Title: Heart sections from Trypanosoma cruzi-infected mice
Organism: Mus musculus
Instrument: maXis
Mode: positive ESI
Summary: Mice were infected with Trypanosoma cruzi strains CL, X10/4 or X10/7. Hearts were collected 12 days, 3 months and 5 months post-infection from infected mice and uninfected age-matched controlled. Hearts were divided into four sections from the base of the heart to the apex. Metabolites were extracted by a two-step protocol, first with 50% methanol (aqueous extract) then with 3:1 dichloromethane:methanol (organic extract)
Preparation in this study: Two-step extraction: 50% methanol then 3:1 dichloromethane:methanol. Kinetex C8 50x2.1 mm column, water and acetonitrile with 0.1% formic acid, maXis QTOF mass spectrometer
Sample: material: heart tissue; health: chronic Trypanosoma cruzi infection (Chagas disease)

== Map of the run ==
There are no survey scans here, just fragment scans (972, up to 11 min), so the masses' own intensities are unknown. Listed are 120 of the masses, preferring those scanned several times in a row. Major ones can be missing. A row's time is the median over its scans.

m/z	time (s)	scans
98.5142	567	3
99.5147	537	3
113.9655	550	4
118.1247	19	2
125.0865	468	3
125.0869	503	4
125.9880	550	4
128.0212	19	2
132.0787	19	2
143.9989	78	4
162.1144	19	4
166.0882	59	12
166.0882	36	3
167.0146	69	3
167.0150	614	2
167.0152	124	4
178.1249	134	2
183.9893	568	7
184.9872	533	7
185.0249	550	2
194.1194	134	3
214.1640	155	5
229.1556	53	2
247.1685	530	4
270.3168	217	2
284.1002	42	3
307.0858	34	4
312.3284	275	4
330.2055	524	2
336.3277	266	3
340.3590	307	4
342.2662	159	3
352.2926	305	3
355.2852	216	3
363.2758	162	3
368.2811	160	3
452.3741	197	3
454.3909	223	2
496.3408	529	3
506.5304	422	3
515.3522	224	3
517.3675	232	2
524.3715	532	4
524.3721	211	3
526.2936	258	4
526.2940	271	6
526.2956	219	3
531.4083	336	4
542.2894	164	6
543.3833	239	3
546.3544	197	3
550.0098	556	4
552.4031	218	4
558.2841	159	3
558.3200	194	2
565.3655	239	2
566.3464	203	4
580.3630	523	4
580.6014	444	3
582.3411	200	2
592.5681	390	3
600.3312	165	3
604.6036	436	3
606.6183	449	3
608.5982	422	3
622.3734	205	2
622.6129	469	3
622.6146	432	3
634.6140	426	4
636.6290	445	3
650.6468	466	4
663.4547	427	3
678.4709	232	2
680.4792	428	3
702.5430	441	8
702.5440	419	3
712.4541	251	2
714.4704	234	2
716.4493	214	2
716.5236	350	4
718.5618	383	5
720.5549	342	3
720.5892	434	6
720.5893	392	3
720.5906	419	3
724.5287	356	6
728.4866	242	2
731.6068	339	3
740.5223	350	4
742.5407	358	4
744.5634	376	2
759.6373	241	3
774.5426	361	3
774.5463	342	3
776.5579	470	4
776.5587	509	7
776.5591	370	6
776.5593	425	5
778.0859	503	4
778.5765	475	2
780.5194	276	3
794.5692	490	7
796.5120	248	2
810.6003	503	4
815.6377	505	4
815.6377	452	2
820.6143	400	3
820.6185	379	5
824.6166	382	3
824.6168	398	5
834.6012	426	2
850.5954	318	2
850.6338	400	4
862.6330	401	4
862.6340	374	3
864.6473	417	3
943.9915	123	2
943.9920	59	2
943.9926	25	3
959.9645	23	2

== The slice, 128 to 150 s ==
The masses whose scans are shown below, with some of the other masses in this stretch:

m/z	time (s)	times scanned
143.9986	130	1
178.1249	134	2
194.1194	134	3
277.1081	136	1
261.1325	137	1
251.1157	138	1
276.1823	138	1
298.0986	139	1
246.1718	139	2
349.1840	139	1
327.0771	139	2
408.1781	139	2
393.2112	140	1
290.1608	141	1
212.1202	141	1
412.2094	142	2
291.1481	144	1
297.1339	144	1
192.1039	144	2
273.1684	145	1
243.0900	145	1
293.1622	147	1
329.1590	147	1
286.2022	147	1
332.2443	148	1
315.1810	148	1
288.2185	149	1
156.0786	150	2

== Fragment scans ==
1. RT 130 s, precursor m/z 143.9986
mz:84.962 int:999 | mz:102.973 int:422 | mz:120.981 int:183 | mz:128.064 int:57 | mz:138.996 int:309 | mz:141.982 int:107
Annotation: Likely inorganic or metal-containing ion. (p = 0.80)

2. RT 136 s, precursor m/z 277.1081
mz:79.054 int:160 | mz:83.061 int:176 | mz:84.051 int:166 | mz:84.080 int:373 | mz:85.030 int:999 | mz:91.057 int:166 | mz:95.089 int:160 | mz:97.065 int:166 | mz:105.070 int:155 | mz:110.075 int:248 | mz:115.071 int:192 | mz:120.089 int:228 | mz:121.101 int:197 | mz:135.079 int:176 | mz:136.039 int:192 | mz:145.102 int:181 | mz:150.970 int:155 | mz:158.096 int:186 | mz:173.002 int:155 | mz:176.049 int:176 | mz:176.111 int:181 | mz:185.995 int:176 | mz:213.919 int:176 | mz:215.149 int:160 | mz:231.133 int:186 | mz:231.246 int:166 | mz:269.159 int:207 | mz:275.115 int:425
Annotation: Fragments with one fitting formula: 158.096 C11H12N+, 145.102 C11H13+, 121.101 C9H13+, 105.070 C8H9+, 83.061 C4H7N2+, 79.054 C6H7+. No formula scored well. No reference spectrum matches.

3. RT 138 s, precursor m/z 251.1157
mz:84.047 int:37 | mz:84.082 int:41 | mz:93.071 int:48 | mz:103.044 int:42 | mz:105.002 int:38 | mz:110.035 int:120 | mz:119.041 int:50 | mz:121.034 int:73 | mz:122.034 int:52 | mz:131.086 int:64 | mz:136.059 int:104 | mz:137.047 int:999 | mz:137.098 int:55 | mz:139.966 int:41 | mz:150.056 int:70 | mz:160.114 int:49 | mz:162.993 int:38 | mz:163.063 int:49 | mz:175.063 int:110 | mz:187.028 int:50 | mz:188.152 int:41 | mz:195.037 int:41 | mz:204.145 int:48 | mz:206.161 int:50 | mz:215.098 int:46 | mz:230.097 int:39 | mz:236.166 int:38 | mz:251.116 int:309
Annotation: Ion C11H15N4O3+, likely [M+H]+ of C11H14N4O3; structure open. This scan alone may not settle the call. (p = 0.82).
Peak assignments:
110.035 C4H4N3O+
122.034 C5H4N3O+
137.047 C7H7NO2+•
175.063 C10H9NO2+•
251.116 C11H15N4O3+ (precursor)

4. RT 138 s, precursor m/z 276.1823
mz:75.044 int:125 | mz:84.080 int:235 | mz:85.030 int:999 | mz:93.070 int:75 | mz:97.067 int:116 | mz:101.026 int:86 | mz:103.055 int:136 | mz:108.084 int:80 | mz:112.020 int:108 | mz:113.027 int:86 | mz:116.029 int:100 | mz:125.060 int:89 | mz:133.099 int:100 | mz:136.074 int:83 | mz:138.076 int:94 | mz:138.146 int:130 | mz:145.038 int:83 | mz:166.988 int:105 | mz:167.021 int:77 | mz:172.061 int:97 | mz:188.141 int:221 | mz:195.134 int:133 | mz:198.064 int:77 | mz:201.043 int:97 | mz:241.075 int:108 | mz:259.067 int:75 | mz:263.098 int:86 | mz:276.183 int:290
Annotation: The ion is C13H26NO5+. This scan alone may not settle the call.

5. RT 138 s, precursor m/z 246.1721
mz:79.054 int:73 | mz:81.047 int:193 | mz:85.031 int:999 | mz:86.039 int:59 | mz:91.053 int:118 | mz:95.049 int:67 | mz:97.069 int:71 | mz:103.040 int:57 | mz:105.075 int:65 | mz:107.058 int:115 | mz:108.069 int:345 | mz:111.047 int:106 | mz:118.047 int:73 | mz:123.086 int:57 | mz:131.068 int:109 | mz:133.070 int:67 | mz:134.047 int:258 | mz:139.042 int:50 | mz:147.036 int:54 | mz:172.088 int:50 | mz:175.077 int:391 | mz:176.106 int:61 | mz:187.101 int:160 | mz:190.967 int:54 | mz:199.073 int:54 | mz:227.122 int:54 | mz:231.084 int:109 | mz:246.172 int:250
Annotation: Fragments with one fitting formula: 103.040 C4H7O3+. No formula scored well. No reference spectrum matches.

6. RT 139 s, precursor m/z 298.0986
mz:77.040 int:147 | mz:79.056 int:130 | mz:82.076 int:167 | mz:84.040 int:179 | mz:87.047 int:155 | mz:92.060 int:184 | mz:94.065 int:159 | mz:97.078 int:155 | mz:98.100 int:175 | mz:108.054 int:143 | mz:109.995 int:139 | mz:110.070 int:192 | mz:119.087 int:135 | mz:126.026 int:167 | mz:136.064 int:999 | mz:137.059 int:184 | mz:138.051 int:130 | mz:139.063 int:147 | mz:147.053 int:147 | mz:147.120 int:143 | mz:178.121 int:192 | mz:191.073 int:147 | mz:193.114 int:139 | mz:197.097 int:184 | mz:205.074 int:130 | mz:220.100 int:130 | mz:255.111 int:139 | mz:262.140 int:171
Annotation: The ion is C11H16N5O3S+. This scan alone may not settle the call.

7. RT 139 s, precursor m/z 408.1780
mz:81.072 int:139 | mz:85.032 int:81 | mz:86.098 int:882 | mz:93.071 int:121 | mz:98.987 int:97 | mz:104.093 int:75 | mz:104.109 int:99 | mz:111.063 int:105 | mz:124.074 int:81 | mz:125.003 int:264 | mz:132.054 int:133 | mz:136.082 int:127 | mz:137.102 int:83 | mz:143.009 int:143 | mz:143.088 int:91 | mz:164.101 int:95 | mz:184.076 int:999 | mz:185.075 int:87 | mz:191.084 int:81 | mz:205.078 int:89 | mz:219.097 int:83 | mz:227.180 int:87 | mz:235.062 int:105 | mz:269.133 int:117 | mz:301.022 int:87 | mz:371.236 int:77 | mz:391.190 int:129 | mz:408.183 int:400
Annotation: Fragments with one fitting formula: 93.071 C7H9+. No formula scored well. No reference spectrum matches.

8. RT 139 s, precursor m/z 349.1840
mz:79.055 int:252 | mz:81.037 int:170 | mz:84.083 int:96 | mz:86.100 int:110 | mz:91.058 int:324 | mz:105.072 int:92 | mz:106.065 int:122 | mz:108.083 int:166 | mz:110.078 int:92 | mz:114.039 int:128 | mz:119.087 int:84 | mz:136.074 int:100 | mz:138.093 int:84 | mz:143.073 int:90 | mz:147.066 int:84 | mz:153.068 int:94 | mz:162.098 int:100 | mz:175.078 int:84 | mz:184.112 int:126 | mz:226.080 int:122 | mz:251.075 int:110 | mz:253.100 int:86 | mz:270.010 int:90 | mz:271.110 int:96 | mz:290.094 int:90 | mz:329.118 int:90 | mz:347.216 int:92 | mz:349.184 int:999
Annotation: Fragments with one fitting formula: 119.087 C9H11+, 106.065 C7H8N+, 79.055 C6H7+. No formula scored well. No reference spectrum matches.

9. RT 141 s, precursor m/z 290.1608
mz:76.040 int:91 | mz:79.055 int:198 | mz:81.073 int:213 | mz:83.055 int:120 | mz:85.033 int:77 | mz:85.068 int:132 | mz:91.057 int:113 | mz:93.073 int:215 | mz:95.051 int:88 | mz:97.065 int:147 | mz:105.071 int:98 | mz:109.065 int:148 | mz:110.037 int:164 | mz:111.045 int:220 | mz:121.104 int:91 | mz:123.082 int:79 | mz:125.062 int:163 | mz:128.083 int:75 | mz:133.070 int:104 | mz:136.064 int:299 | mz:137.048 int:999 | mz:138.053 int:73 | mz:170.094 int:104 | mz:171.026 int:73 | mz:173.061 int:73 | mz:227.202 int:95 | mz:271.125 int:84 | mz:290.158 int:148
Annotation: Ion formula probably C13H24NO6+. This scan alone may not settle the call. (p = 0.78).
Peak assignments:
76.040 C2H6NO2+
79.055 C6H7+
97.065 C6H9O+
109.065 C7H9O+
110.037 C6H6O2+•
111.045 C6H7O2+
137.048 C7H7NO2+•
290.158 C13H24NO6+ (precursor)

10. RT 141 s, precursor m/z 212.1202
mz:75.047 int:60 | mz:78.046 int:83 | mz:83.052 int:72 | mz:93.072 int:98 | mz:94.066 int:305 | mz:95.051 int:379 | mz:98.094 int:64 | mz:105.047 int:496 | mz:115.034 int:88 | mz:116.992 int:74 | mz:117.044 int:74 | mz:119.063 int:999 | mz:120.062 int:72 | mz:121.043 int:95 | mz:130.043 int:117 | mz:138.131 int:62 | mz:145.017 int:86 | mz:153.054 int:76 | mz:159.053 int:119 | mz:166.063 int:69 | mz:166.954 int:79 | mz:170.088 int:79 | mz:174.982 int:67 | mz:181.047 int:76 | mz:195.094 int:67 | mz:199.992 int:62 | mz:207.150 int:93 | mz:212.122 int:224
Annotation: Ion formula probably C12H19ClN+. (p = 0.66).
Peak assignments:
94.066 C6H8N+
105.047 C5H10Cl+
119.063 C6H12Cl+ (loss of C6H7N)
195.094 C12H16Cl+ (loss of NH3)
212.122 C12H19ClN+ (precursor)
Chance of each structure for C12H18ClN [M+H]+:
Mefenorex, CC(Cc1ccccc1)NCCCCl (0.10)
other (0.90)

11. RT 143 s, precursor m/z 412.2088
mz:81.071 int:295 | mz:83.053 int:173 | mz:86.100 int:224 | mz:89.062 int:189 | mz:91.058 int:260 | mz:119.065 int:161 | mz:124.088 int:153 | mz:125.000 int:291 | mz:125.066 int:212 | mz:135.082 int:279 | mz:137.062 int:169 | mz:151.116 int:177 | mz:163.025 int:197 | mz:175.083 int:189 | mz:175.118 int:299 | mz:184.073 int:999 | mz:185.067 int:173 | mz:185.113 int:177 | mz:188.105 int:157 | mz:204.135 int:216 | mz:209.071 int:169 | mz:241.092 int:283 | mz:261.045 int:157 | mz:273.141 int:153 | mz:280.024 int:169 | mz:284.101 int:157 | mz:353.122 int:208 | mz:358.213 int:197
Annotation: Ion formula probably C17H35NO8P+. This scan alone may not settle the call.

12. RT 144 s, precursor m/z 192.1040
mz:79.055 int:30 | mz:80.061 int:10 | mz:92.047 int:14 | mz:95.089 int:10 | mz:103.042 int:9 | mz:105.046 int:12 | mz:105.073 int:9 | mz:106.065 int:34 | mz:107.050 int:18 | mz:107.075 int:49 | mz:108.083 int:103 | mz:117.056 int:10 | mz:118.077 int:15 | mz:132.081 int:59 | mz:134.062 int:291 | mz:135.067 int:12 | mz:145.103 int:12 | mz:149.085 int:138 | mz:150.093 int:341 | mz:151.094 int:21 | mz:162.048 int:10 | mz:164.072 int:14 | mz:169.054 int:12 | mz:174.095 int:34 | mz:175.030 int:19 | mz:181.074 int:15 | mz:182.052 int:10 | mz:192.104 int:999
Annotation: Neutral losses: C2H2O to 150.093. Fragments with one fitting formula: 132.081 C9H10N+, 106.065 C7H8N+, 79.055 C6H7+. No formula scored well. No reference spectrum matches.

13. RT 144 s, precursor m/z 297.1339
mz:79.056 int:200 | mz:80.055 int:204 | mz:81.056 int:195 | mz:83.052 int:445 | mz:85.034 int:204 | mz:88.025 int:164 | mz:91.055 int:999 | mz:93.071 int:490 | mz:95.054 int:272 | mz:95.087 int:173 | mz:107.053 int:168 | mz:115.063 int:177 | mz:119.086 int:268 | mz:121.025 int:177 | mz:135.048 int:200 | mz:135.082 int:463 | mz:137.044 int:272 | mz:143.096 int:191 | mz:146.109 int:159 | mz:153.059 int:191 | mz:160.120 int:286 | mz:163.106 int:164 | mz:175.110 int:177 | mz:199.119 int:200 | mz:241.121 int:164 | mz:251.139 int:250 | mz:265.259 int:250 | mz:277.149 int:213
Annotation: Ion C15H21O6+, likely [M+H]+ of C15H20O6; structure open. Much of the strong signal is not assigned to this ion.

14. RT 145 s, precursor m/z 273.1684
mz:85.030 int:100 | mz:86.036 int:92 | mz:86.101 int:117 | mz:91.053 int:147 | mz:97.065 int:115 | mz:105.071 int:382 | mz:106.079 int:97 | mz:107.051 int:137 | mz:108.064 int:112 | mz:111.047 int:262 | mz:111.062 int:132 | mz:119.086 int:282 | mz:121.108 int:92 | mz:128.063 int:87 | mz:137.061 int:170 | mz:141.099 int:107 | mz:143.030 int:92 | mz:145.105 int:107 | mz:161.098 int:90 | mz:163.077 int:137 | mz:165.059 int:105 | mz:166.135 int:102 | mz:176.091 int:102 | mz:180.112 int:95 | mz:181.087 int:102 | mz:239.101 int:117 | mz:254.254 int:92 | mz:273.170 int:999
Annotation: Fragments with one fitting formula: 119.086 C9H11+, 97.065 C6H9O+. No formula scored well. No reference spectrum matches.

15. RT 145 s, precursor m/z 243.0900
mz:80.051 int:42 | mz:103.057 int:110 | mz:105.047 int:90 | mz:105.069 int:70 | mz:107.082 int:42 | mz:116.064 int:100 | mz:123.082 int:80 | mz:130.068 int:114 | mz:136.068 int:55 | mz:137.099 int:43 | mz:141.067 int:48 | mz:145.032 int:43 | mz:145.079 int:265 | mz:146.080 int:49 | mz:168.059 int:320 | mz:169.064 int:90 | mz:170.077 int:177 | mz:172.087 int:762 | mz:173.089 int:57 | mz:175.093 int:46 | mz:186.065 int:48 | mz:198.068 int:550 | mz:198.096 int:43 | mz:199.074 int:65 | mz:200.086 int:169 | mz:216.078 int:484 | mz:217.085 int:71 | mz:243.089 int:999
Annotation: Likely lumichrome, Cc1cc2nc3[nH]c(=O)[nH]c(=O)c3nc2cc1C (C12H10N4O2, [M+H]+).

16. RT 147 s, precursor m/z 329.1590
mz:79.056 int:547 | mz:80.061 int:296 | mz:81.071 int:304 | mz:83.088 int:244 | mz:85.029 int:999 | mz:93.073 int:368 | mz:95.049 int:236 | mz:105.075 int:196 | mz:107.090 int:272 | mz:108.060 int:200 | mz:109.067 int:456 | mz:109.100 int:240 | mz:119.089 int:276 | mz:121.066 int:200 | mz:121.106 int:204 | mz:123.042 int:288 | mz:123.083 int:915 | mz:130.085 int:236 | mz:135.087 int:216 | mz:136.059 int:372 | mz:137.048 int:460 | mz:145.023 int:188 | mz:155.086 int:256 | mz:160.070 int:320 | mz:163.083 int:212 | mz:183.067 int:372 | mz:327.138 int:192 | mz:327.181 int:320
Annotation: Ion formula probably C16H25O7+. Much of the strong signal is not assigned to this ion.

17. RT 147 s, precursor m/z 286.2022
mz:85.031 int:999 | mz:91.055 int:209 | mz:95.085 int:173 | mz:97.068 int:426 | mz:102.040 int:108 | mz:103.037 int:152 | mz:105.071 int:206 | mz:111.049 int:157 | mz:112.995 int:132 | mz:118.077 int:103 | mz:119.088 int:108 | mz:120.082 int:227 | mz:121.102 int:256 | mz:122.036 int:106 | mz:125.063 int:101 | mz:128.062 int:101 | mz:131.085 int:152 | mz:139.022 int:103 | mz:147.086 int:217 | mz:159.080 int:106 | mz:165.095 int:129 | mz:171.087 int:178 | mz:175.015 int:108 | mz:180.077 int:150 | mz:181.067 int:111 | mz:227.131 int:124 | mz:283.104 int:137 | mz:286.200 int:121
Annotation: Ion formula probably C15H28NO4+. Much of the strong signal is not assigned to this ion.

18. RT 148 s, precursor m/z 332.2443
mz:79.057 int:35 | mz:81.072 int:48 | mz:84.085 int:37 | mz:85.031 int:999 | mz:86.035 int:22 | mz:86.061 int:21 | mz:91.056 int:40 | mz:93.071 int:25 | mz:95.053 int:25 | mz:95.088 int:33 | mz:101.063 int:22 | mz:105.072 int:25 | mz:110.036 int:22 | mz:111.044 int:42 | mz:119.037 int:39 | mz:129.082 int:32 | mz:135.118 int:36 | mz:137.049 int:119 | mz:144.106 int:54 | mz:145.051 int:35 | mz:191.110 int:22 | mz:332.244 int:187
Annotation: The ion is C17H34NO5+. This scan alone may not settle the call. Much of the strong signal is not assigned to this ion.

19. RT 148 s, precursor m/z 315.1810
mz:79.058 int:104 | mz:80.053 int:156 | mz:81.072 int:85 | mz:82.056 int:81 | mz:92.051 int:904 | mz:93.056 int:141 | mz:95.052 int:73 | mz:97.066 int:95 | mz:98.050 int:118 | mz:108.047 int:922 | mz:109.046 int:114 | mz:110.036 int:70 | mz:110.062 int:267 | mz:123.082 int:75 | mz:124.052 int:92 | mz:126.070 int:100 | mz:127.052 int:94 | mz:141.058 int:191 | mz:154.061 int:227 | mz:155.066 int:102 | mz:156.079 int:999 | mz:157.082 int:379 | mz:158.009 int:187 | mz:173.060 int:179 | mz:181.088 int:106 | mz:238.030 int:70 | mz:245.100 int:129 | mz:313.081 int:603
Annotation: Ion formula probably C16H27O6+. This spectrum alone may not be enough to confirm it. Much of the strong signal is not assigned to this ion.

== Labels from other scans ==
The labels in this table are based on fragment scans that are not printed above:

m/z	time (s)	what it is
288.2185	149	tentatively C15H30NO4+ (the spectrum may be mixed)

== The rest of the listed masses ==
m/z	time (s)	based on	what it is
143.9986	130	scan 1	probably an inorganic or metal-containing ion
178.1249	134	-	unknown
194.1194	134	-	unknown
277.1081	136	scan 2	unknown
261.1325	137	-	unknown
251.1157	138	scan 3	probably C11H14N4O3 [M+H]+
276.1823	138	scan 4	probably C13H26NO5+
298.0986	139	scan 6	probably C11H16N5O3S+
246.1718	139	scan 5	unknown
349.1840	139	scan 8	unknown
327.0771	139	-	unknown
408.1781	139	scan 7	unknown
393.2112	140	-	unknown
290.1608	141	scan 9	tentatively C13H24NO6+
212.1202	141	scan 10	tentatively C12H19ClN+
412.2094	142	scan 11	tentatively C17H35NO8P+
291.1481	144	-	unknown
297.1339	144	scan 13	probably C15H20O6 [M+H]+ (the spectrum may be mixed)
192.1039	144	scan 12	unknown
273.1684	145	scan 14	unknown
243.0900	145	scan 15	likely lumichrome, C12H10N4O2 [M+H]+
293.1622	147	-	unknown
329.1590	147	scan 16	tentatively C16H25O7+ (the spectrum may be mixed)
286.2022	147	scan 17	tentatively C15H28NO4+ (the spectrum may be mixed)
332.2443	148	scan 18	probably C17H34NO5+ (the spectrum may be mixed)
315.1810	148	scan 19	tentatively C16H27O6+ (the spectrum may be mixed)
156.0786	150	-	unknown